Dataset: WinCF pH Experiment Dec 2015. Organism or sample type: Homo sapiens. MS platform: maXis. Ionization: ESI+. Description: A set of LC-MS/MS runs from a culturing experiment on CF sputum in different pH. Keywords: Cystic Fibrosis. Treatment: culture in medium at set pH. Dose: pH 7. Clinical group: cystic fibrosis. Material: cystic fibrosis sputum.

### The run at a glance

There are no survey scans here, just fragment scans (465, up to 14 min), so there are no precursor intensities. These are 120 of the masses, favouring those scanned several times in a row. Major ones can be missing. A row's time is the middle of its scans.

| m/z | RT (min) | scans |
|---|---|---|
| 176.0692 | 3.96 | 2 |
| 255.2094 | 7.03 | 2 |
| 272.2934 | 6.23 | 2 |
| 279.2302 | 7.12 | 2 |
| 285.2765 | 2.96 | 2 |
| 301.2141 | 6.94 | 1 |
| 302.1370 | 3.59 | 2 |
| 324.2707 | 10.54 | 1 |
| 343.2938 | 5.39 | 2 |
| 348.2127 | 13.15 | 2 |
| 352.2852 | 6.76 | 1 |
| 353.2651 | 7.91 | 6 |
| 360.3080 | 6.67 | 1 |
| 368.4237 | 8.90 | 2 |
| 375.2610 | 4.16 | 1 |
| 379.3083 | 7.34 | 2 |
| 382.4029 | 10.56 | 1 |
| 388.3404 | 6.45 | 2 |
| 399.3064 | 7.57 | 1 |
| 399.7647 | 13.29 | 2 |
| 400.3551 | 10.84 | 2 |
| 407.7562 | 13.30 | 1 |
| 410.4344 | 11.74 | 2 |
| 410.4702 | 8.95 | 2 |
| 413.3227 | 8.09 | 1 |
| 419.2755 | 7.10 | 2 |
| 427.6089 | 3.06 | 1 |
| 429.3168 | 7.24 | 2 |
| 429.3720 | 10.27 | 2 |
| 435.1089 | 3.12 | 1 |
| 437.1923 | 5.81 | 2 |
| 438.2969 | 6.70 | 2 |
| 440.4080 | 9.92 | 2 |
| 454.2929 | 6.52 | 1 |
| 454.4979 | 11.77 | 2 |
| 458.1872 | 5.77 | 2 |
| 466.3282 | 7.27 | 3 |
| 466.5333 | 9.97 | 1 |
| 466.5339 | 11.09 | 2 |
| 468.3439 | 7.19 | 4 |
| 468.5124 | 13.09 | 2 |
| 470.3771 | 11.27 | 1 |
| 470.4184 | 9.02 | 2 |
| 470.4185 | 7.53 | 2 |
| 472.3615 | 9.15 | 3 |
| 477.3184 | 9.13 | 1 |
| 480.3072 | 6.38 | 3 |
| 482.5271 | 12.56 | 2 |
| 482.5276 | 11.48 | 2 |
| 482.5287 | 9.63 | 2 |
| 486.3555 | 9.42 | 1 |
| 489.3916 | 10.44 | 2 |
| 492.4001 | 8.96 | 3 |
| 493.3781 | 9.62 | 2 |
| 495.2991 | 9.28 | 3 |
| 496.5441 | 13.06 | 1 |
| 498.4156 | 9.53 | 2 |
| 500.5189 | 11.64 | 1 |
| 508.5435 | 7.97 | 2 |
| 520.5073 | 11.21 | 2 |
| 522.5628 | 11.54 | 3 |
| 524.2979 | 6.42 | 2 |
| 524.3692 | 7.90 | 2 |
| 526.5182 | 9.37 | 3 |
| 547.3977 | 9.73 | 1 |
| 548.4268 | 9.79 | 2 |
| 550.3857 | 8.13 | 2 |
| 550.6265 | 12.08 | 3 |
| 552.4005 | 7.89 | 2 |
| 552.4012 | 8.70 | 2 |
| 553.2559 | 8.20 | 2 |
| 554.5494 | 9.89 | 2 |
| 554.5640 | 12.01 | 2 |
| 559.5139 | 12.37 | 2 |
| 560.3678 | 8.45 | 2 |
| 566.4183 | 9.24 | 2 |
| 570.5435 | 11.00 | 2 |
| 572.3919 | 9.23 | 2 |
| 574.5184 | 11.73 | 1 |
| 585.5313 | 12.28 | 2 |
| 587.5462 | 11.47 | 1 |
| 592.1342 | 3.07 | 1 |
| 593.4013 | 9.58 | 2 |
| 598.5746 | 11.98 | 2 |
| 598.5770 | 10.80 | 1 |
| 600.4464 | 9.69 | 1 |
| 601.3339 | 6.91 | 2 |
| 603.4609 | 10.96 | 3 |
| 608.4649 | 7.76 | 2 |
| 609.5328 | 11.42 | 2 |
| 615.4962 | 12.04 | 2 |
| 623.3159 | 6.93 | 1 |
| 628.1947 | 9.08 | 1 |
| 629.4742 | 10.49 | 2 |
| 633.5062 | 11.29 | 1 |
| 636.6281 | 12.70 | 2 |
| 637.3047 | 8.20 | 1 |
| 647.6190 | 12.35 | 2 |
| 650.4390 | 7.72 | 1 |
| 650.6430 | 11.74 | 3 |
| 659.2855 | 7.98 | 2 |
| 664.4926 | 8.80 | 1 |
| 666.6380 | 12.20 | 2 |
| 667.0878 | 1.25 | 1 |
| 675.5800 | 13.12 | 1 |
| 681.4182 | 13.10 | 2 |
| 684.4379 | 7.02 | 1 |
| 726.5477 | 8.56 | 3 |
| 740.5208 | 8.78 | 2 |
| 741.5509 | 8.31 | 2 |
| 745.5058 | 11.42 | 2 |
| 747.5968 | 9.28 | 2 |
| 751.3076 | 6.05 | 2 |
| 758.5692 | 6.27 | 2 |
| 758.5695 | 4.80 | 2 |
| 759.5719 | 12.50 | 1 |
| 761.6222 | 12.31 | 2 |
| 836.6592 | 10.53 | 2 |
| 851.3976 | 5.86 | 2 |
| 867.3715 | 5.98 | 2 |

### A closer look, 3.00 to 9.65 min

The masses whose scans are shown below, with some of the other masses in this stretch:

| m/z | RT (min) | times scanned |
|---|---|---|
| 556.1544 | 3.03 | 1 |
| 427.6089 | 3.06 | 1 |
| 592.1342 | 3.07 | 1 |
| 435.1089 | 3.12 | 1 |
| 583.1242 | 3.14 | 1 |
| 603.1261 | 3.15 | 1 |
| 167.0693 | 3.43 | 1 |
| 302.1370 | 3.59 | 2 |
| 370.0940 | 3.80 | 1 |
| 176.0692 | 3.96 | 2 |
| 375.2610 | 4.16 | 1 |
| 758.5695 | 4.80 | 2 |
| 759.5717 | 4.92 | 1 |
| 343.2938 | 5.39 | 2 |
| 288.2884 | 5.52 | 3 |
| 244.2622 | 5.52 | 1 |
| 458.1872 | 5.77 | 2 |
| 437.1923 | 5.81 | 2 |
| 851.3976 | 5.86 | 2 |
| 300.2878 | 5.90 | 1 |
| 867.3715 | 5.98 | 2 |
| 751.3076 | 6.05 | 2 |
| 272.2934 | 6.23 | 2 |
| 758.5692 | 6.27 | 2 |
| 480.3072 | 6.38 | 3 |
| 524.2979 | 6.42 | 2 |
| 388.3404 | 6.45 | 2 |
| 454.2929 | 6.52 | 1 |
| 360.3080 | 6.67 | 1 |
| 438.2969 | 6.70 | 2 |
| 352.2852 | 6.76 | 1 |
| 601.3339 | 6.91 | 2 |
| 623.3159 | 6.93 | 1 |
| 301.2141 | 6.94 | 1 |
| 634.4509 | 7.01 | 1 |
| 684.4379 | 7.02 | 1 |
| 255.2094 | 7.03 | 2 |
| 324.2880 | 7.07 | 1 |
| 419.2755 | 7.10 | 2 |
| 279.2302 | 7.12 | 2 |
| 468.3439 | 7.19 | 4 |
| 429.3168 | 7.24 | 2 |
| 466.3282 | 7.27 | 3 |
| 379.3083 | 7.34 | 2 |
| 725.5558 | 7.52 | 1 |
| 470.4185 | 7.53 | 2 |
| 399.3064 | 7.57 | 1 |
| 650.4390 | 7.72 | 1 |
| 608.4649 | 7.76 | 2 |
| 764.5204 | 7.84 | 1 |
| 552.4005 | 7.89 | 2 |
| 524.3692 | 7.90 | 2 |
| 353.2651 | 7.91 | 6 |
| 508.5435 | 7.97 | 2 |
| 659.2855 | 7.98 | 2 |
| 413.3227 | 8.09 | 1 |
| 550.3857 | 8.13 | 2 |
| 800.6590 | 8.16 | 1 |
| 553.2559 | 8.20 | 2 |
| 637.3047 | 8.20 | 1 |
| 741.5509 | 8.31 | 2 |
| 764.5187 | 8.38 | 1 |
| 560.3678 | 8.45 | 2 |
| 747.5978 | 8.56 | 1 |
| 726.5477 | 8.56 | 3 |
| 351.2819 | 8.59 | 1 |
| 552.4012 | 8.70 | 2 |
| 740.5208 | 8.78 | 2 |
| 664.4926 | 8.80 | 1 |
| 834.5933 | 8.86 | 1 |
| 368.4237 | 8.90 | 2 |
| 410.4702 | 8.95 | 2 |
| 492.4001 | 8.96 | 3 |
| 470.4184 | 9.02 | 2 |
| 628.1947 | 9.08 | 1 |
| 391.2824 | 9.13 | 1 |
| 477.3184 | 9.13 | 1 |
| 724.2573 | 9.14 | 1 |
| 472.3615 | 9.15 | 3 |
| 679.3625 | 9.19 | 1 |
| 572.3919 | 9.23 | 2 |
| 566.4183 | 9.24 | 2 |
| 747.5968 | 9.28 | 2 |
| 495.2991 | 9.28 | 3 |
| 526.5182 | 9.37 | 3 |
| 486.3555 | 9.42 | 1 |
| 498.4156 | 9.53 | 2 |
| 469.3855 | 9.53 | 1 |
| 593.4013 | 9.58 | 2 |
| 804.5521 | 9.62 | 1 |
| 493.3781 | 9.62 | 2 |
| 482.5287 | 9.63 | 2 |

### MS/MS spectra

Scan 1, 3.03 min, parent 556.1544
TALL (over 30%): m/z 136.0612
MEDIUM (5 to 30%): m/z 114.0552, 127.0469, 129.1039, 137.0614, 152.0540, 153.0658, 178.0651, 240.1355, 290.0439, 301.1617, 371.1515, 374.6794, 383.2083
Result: Low-mass fragments fit 114.0552 C5H8NO2+. No formula scored well. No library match.

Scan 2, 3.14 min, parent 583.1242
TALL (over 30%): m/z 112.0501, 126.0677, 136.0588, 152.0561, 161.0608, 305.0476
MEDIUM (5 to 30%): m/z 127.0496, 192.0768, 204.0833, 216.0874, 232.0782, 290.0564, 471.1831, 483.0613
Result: Low-mass fragments fit 127.0496 C5H7N2O2+. No formula scored well. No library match.

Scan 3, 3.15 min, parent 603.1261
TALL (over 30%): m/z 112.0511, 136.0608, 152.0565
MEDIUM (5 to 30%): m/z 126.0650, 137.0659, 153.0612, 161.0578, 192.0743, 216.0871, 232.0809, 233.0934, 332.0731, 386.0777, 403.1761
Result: No formula scored well. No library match.

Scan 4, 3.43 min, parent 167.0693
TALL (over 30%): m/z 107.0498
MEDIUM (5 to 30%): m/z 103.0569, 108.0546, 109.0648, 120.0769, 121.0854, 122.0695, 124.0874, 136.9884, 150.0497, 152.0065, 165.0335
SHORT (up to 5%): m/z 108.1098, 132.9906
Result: Ion C9H11O3+, likely [M+H]+ of C9H10O3; structure open. (p = 0.94).
Possible structures for C9H10O3 [M+H]+ (probability):
  3-(4-hydroxyphenyl)propionic acid, O=C(O)CCc1ccc(O)cc1: 0.43
  not listed: 0.57
Peak formulas, by exact mass:
  109.0648: C7H9O+
  107.0498: C7H7O+

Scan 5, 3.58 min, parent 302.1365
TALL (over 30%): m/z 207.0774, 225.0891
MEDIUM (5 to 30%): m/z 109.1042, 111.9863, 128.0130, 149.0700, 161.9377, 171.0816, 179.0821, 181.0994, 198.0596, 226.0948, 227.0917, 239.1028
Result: The ion is C17H20NO4+. (p = 0.97).
Peak formulas, by exact mass:
  225.0891: C15H13O2+
  181.0994: C14H13+

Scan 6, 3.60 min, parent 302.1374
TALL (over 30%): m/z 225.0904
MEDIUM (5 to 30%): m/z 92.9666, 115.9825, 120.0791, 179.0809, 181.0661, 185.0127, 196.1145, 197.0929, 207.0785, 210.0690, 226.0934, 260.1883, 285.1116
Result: The ion is C17H20NO4+. (p = 0.97).
Peak formulas, by exact mass:
  285.1116: C17H17O4+
  225.0904: C15H13O2+
  207.0785: C15H11O+
  120.0791: C8H10N+

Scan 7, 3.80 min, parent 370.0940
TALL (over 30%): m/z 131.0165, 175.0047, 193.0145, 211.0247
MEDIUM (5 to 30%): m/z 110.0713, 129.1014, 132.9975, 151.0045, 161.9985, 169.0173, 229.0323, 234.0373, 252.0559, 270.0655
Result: No formula scored well. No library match.

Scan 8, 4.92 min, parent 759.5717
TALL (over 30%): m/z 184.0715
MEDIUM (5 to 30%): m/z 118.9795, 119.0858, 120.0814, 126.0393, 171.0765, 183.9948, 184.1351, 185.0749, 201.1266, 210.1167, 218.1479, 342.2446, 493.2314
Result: Low-mass fragments fit 120.0814 C8H10N+, 119.0858 C9H11+. No formula scored well. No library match.

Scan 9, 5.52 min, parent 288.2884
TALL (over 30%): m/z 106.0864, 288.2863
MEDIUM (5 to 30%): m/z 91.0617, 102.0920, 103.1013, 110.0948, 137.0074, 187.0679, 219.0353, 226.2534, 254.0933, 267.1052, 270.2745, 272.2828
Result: The ion is C17H38NO2+. (p = 0.99).
Peak formulas, by exact mass:
  226.2534: C15H32N+
  106.0864: C4H12NO2+
  102.0920: C5H12NO+

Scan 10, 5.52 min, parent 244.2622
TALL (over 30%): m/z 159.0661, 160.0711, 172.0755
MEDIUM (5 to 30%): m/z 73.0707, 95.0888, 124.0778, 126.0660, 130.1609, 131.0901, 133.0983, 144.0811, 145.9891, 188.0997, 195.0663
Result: Best ion formula, uncertain: C15H34NO+. Some main peaks are unassigned, so the spectrum may be mixed.

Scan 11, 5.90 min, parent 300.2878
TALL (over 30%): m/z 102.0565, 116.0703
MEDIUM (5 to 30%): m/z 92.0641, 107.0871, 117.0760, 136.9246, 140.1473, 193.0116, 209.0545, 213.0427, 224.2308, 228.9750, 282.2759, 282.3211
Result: The ion is C18H38NO2+. Some main peaks are unassigned, so the spectrum may be mixed.

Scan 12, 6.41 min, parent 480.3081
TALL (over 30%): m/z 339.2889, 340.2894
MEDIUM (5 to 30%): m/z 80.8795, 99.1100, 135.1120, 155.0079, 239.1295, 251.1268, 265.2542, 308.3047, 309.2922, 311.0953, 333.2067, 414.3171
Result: LPE 18:1, C23H46NO7P, [M+H]+; lysophosphatidylethanolamine by its class-specific fragments. The chain is known only by its carbons and double bonds.
Peak formulas, by exact mass:
  339.2889: C21H39O3+
  333.2067: C20H29O4+
  251.1268: C14H19O4+
  239.1295: C16H17NO+•

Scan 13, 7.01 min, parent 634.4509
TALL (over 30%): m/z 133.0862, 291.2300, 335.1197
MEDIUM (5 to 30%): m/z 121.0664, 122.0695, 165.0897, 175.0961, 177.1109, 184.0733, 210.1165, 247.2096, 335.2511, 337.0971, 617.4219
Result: The ion is C33H64NO10+. (p = 0.96).
Peak formulas, by exact mass:
  617.4219: C33H61O10+
  335.1197: C13H21NO9+•
  291.2300: C19H31O2+
  177.1109: C8H17O4+
  175.0961: C8H15O4+
  165.0897: C10H13O2+
  133.0862: C6H13O3+

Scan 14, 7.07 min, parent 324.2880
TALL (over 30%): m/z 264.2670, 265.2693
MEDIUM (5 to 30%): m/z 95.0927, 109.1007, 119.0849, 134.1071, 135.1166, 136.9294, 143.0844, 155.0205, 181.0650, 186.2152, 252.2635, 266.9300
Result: The ion is C20H38NO2+. (p = 0.97).
Peak formulas, by exact mass:
  264.2670: C18H34N+
  143.0844: C11H11+
  135.1166: C10H15+
  119.0849: C9H11+
  109.1007: C8H13+

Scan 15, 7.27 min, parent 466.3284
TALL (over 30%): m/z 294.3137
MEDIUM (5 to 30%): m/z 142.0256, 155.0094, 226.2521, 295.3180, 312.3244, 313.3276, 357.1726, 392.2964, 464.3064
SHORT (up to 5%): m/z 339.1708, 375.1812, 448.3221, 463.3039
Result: Ion C23H49NO6P+, likely [M+H]+ of C23H48NO6P; structure open. (p = 0.93).
Possible structures for C23H48NO6P [M+H]+ (probability):
  CCCCCCCCC=CCCCCCCCCNCCOP(=O)(O)OCC(O)CO (in silico): 0.09
  not listed: 0.91
Peak formulas, by exact mass:
  312.3244: C20H42NO+
  294.3137: C20H40N+
  226.2521: C15H32N+
  155.0094: C3H8O5P+
  142.0256: C2H9NO4P+

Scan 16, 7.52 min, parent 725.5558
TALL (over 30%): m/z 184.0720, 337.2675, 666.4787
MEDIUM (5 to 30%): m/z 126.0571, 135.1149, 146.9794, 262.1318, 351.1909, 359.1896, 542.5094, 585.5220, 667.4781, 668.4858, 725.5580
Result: No formula scored well. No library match.

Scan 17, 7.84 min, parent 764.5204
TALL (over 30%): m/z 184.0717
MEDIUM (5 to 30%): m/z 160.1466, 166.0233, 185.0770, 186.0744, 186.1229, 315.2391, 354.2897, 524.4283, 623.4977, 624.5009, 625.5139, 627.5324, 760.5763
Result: Best ion formula, uncertain: C43H75NO8P+. (p = 0.75). Likely class: Glycerophospholipids.
Peak formulas, by exact mass:
  627.5324: C41H71O4+
  625.5139: C41H69O4+
  524.4283: C31H58NO5+
  184.0717: C5H15NO4P+

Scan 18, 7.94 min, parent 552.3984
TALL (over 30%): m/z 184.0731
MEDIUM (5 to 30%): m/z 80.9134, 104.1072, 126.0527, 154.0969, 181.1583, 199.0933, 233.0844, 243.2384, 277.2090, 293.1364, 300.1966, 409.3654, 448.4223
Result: Level 3: LPC 20:0 | C28H58NO7P | [M+H]+.
Peak formulas, by exact mass:
  409.3654: C26H49O3+
  300.1966: C19H26NO2+
  184.0731: C5H15NO4P+
  181.1583: C12H21O+
  104.1072: C5H14NO+

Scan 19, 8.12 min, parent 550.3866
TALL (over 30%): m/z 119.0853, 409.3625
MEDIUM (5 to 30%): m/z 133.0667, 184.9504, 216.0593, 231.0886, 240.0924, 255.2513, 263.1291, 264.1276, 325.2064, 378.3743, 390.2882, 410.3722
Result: Fragments are those of a lysophosphatidylethanolamine. Mass fits LPE 23:1, C28H56NO7P, as [M+H]+.
Peak formulas, by exact mass:
  378.3743: C25H48NO+
  119.0853: C9H11+

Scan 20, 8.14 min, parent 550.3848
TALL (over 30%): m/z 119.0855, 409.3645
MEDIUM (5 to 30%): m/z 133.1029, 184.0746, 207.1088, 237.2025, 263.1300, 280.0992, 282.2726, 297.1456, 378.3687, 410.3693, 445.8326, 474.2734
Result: Formula only (level 4): ion C28H57NO7P+; adduct uncertain.
Peak formulas, by exact mass:
  409.3645: C26H49O3+
  184.0746: C12H10NO+
  119.0855: C9H11+

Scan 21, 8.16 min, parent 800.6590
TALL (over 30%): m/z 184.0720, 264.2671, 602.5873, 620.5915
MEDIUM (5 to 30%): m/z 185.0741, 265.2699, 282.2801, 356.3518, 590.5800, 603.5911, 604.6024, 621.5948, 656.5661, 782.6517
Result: Precursor loses H2O to 782.6517. No formula scored well. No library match.

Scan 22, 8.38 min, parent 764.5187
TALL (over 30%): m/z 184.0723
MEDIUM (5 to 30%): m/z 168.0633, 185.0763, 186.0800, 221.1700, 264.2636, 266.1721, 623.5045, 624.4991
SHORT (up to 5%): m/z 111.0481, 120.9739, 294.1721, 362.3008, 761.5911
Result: The ion is C43H75NO8P+. (p = 0.99).
Peak formulas, by exact mass:
  624.4991: C40H66NO4+
  623.5045: C41H67O4+
  184.0723: C5H15NO4P+

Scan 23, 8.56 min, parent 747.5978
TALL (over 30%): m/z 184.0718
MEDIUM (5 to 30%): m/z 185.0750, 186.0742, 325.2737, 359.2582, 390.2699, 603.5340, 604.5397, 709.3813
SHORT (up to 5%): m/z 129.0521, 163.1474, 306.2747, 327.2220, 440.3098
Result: Best ion formula, uncertain: C41H84N2O7P+. (p = 0.75).
Peak formulas, by exact mass:
  604.5397: C35H75NO4P+
  440.3098: C21H47NO6P+
  184.0718: C5H15NO4P+

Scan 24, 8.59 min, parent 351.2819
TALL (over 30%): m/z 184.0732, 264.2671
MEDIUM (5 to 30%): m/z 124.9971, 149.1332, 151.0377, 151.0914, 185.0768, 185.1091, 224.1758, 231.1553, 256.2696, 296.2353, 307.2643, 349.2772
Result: No formula scored well. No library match.

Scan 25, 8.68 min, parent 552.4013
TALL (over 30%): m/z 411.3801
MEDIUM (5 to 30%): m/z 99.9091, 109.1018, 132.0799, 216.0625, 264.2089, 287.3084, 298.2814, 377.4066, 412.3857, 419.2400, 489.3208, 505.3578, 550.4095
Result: Lipid: LPE 23:0 (C28H58NO7P, [M+H]+).
Peak formulas, by exact mass:
  411.3801: C26H51O3+
  216.0625: C5H15NO6P+
  132.0799: C9H10N+
  109.1018: C8H13+

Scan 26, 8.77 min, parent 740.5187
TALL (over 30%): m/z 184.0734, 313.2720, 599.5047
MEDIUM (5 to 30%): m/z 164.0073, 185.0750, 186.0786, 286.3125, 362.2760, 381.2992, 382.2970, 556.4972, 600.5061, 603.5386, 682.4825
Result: The ion is C41H75NO8P+. (p = 0.98). Likely class: Glycerophospholipids.
Peak formulas, by exact mass:
  682.4825: C38H69NO7P+
  600.5061: C35H71NO4P+
  599.5047: C39H67O4+
  381.2992: C23H41O4+
  313.2720: C19H37O3+
  184.0734: C5H15NO4P+

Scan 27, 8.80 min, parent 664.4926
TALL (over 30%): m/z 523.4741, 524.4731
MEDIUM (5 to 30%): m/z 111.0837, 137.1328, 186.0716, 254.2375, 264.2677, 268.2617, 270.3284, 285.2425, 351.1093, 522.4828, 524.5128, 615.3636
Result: Best ion formula, uncertain: C35H71NO8P+. A better scan would help confirm this.

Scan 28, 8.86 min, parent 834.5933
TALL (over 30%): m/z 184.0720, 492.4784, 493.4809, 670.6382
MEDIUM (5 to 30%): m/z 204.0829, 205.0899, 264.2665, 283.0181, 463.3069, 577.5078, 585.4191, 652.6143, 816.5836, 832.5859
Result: Fragments are those of a phosphatidylcholine. Mass fits PC 40:6, C48H84NO8P, as [M+H]+. Sum composition; the individual chains are not resolved.
Peak formulas, by exact mass:
  816.5836: C48H83NO7P+
  492.4784: C32H62NO2+
  264.2665: C18H34N+
  184.0720: C5H15NO4P+

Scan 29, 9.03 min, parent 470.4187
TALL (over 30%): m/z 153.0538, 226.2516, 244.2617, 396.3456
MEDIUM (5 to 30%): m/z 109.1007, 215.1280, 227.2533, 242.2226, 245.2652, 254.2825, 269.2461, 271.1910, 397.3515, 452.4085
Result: Best ion formula, uncertain: C28H56NO4+. (p = 0.90).
Peak formulas, by exact mass:
  452.4085: C28H54NO3+
  396.3456: C24H46NO3+
  271.1910: C15H27O4+
  269.2461: C17H33O2+
  254.2825: C17H36N+
  244.2617: C15H34NO+
  226.2516: C15H32N+
  215.1280: C11H19O4+
  153.0538: C8H9O3+
  109.1007: C8H13+

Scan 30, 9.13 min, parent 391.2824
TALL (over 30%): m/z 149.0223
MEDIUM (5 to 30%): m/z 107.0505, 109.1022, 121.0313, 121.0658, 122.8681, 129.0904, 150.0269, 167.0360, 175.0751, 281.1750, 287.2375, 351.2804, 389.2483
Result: Ion C24H39O4+, likely [M+H]+ of C24H38O4; structure open. (p = 0.90).
Peak formulas, by exact mass:
  287.2375: C20H31O+
  281.1750: C16H25O4+
  175.0751: C11H11O2+
  149.0223: C8H5O3+
  129.0904: C7H13O2+

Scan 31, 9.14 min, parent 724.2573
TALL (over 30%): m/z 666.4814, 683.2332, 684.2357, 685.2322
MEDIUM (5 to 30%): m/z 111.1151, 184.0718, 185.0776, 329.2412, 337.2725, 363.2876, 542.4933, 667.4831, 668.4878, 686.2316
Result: Formula candidates: C37H42NO14+, score 0.22. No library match.

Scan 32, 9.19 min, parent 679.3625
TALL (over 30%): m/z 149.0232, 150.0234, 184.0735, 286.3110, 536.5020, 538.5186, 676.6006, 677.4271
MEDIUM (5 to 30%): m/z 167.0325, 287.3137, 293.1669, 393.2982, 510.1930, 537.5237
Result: No formula scored well. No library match.

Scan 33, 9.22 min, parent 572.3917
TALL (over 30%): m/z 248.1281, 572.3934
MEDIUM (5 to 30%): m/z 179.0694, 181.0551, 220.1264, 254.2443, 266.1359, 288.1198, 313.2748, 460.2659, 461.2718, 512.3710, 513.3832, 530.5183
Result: Precursor loses C2H4O2 to 512.3710. No formula scored well. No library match.

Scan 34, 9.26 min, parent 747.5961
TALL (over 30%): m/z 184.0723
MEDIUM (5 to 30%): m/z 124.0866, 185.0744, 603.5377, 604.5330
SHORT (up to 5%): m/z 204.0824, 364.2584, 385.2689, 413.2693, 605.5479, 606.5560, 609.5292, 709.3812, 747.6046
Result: Probably SM 36:1;O3, C41H83N2O7P, as [M+H]+. A better scan would help confirm this. (p = 0.76).
Peak formulas, by exact mass:
  747.6046: C41H84N2O7P+ precursor
  606.5560: C35H77NO4P+
  184.0723: C5H15NO4P+

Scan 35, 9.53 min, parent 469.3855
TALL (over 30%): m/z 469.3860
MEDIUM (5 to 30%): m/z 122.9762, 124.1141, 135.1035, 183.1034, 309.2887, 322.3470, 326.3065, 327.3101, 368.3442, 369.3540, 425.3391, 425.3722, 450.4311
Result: No formula scored well. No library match.

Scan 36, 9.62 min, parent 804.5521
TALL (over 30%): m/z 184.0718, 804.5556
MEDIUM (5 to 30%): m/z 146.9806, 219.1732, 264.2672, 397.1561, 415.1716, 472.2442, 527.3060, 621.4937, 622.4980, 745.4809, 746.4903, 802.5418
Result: Probably PC 38:6;O, C46H80NO9P, as [M+H-H2O]+. (p = 0.75).
Peak formulas, by exact mass:
  804.5556: C46H79NO8P+ precursor
  746.4903: C43H71O8P+•
  745.4809: C43H70O8P+
  472.2442: C23H39NO7P+
  264.2672: C18H34N+
  219.1732: C15H23O+
  184.0718: C5H15NO4P+

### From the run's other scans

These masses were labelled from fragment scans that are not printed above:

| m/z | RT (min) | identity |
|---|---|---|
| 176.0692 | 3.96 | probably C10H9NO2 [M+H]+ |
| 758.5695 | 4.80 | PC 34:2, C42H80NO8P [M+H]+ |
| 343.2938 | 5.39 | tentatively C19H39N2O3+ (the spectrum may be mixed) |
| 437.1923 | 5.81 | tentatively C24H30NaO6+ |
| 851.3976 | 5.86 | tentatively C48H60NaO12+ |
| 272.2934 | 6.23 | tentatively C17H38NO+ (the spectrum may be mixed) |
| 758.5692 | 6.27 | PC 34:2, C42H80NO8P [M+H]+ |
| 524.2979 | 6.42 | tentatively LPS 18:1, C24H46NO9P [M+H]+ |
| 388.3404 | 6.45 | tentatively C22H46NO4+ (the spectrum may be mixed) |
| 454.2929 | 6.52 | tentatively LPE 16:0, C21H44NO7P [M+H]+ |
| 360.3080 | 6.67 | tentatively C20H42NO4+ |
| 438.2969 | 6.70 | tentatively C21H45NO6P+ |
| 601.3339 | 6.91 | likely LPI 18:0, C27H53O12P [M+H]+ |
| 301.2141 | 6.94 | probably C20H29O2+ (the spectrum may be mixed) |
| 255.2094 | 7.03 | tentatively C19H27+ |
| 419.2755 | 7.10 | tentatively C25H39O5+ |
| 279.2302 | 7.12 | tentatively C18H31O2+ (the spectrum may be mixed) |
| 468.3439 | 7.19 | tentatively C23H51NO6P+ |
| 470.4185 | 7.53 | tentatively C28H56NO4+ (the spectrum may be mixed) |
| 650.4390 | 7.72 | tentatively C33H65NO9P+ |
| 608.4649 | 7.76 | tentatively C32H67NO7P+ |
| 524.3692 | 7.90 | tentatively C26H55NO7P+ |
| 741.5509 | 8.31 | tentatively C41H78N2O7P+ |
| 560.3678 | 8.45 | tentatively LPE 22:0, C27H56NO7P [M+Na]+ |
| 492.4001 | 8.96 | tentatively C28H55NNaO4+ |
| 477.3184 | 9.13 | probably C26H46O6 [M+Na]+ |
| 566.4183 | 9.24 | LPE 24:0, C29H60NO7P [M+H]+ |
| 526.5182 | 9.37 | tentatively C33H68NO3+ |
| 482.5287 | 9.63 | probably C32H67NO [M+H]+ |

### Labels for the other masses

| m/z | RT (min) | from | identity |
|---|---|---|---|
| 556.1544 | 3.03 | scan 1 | unknown |
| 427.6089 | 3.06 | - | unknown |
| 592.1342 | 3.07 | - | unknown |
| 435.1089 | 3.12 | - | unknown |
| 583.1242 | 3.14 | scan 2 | unknown |
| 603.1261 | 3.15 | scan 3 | unknown |
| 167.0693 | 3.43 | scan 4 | probably C9H10O3 [M+H]+ |
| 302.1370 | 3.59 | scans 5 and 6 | C17H20NO4+ |
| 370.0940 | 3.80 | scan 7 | unknown |
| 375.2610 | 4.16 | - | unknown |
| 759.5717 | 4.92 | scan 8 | unknown |
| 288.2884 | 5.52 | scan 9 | C17H38NO2+ |
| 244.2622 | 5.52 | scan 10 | tentatively C15H34NO+ (the spectrum may be mixed) |
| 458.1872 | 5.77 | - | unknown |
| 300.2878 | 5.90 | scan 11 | probably C18H38NO2+ (the spectrum may be mixed) |
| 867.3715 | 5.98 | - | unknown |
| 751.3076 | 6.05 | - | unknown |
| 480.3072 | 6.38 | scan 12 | LPE 18:1, C23H46NO7P [M+H]+ |
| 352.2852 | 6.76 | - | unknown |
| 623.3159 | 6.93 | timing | probably [M+Na]+ of the molecule that gives 601.3339 (likely LPI 18:0) |
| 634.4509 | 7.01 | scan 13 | C33H64NO10+ |
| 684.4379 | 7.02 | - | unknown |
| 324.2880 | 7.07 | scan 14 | C20H38NO2+ |
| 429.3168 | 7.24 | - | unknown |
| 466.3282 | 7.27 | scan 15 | probably C23H48NO6P [M+H]+ |
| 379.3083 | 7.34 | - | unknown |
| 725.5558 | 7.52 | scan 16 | unknown |
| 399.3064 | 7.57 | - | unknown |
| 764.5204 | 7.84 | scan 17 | tentatively C43H75NO8P+ |
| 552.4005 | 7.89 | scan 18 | LPC 20:0, C28H58NO7P [M+H]+ |
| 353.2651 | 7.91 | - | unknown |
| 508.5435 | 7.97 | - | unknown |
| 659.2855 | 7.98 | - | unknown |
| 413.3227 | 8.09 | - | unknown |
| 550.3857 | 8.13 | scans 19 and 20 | LPE 23:1, C28H56NO7P [M+H]+ |
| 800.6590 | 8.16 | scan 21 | unknown |
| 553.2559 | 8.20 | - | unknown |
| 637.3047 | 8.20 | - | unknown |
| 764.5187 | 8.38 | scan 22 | C43H75NO8P+ |
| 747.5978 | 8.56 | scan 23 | tentatively C41H84N2O7P+ |
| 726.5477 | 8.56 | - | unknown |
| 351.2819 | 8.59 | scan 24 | unknown |
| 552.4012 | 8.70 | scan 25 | LPE 23:0, C28H58NO7P [M+H]+ |
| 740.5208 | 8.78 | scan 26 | C41H75NO8P+ |
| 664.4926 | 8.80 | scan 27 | tentatively C35H71NO8P+ |
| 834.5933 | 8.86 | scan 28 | PC 40:6, C48H84NO8P [M+H]+ |
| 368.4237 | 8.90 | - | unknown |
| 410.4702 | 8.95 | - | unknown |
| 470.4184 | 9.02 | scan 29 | tentatively C28H56NO4+ |
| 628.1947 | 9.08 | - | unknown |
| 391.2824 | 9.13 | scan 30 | probably C24H38O4 [M+H]+ |
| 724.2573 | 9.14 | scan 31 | unknown |
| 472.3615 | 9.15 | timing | probably [M+NH4]+ of the molecule that gives 477.3184 (C26H46O6) |
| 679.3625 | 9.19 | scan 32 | unknown |
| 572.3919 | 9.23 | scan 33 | unknown |
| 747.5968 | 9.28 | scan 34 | likely SM 36:1;O3, C41H83N2O7P [M+H]+ |
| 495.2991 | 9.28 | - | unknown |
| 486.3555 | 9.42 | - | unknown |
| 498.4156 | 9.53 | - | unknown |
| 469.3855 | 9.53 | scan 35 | unknown |
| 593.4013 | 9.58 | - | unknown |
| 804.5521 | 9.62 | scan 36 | likely PC 38:6;O, C46H80NO9P [M+H-H2O]+ |
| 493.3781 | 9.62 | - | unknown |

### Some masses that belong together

- At 6.91 min, 2 masses probably come from one molecule, likely LPI 18:0 (C27H53O12P): 601.3339 [M+H]+ and 623.3159 [M+Na]+.
- At 9.13 min, 2 masses probably come from one molecule, C26H46O6: 477.3184 [M+Na]+ and 472.3615 [M+NH4]+.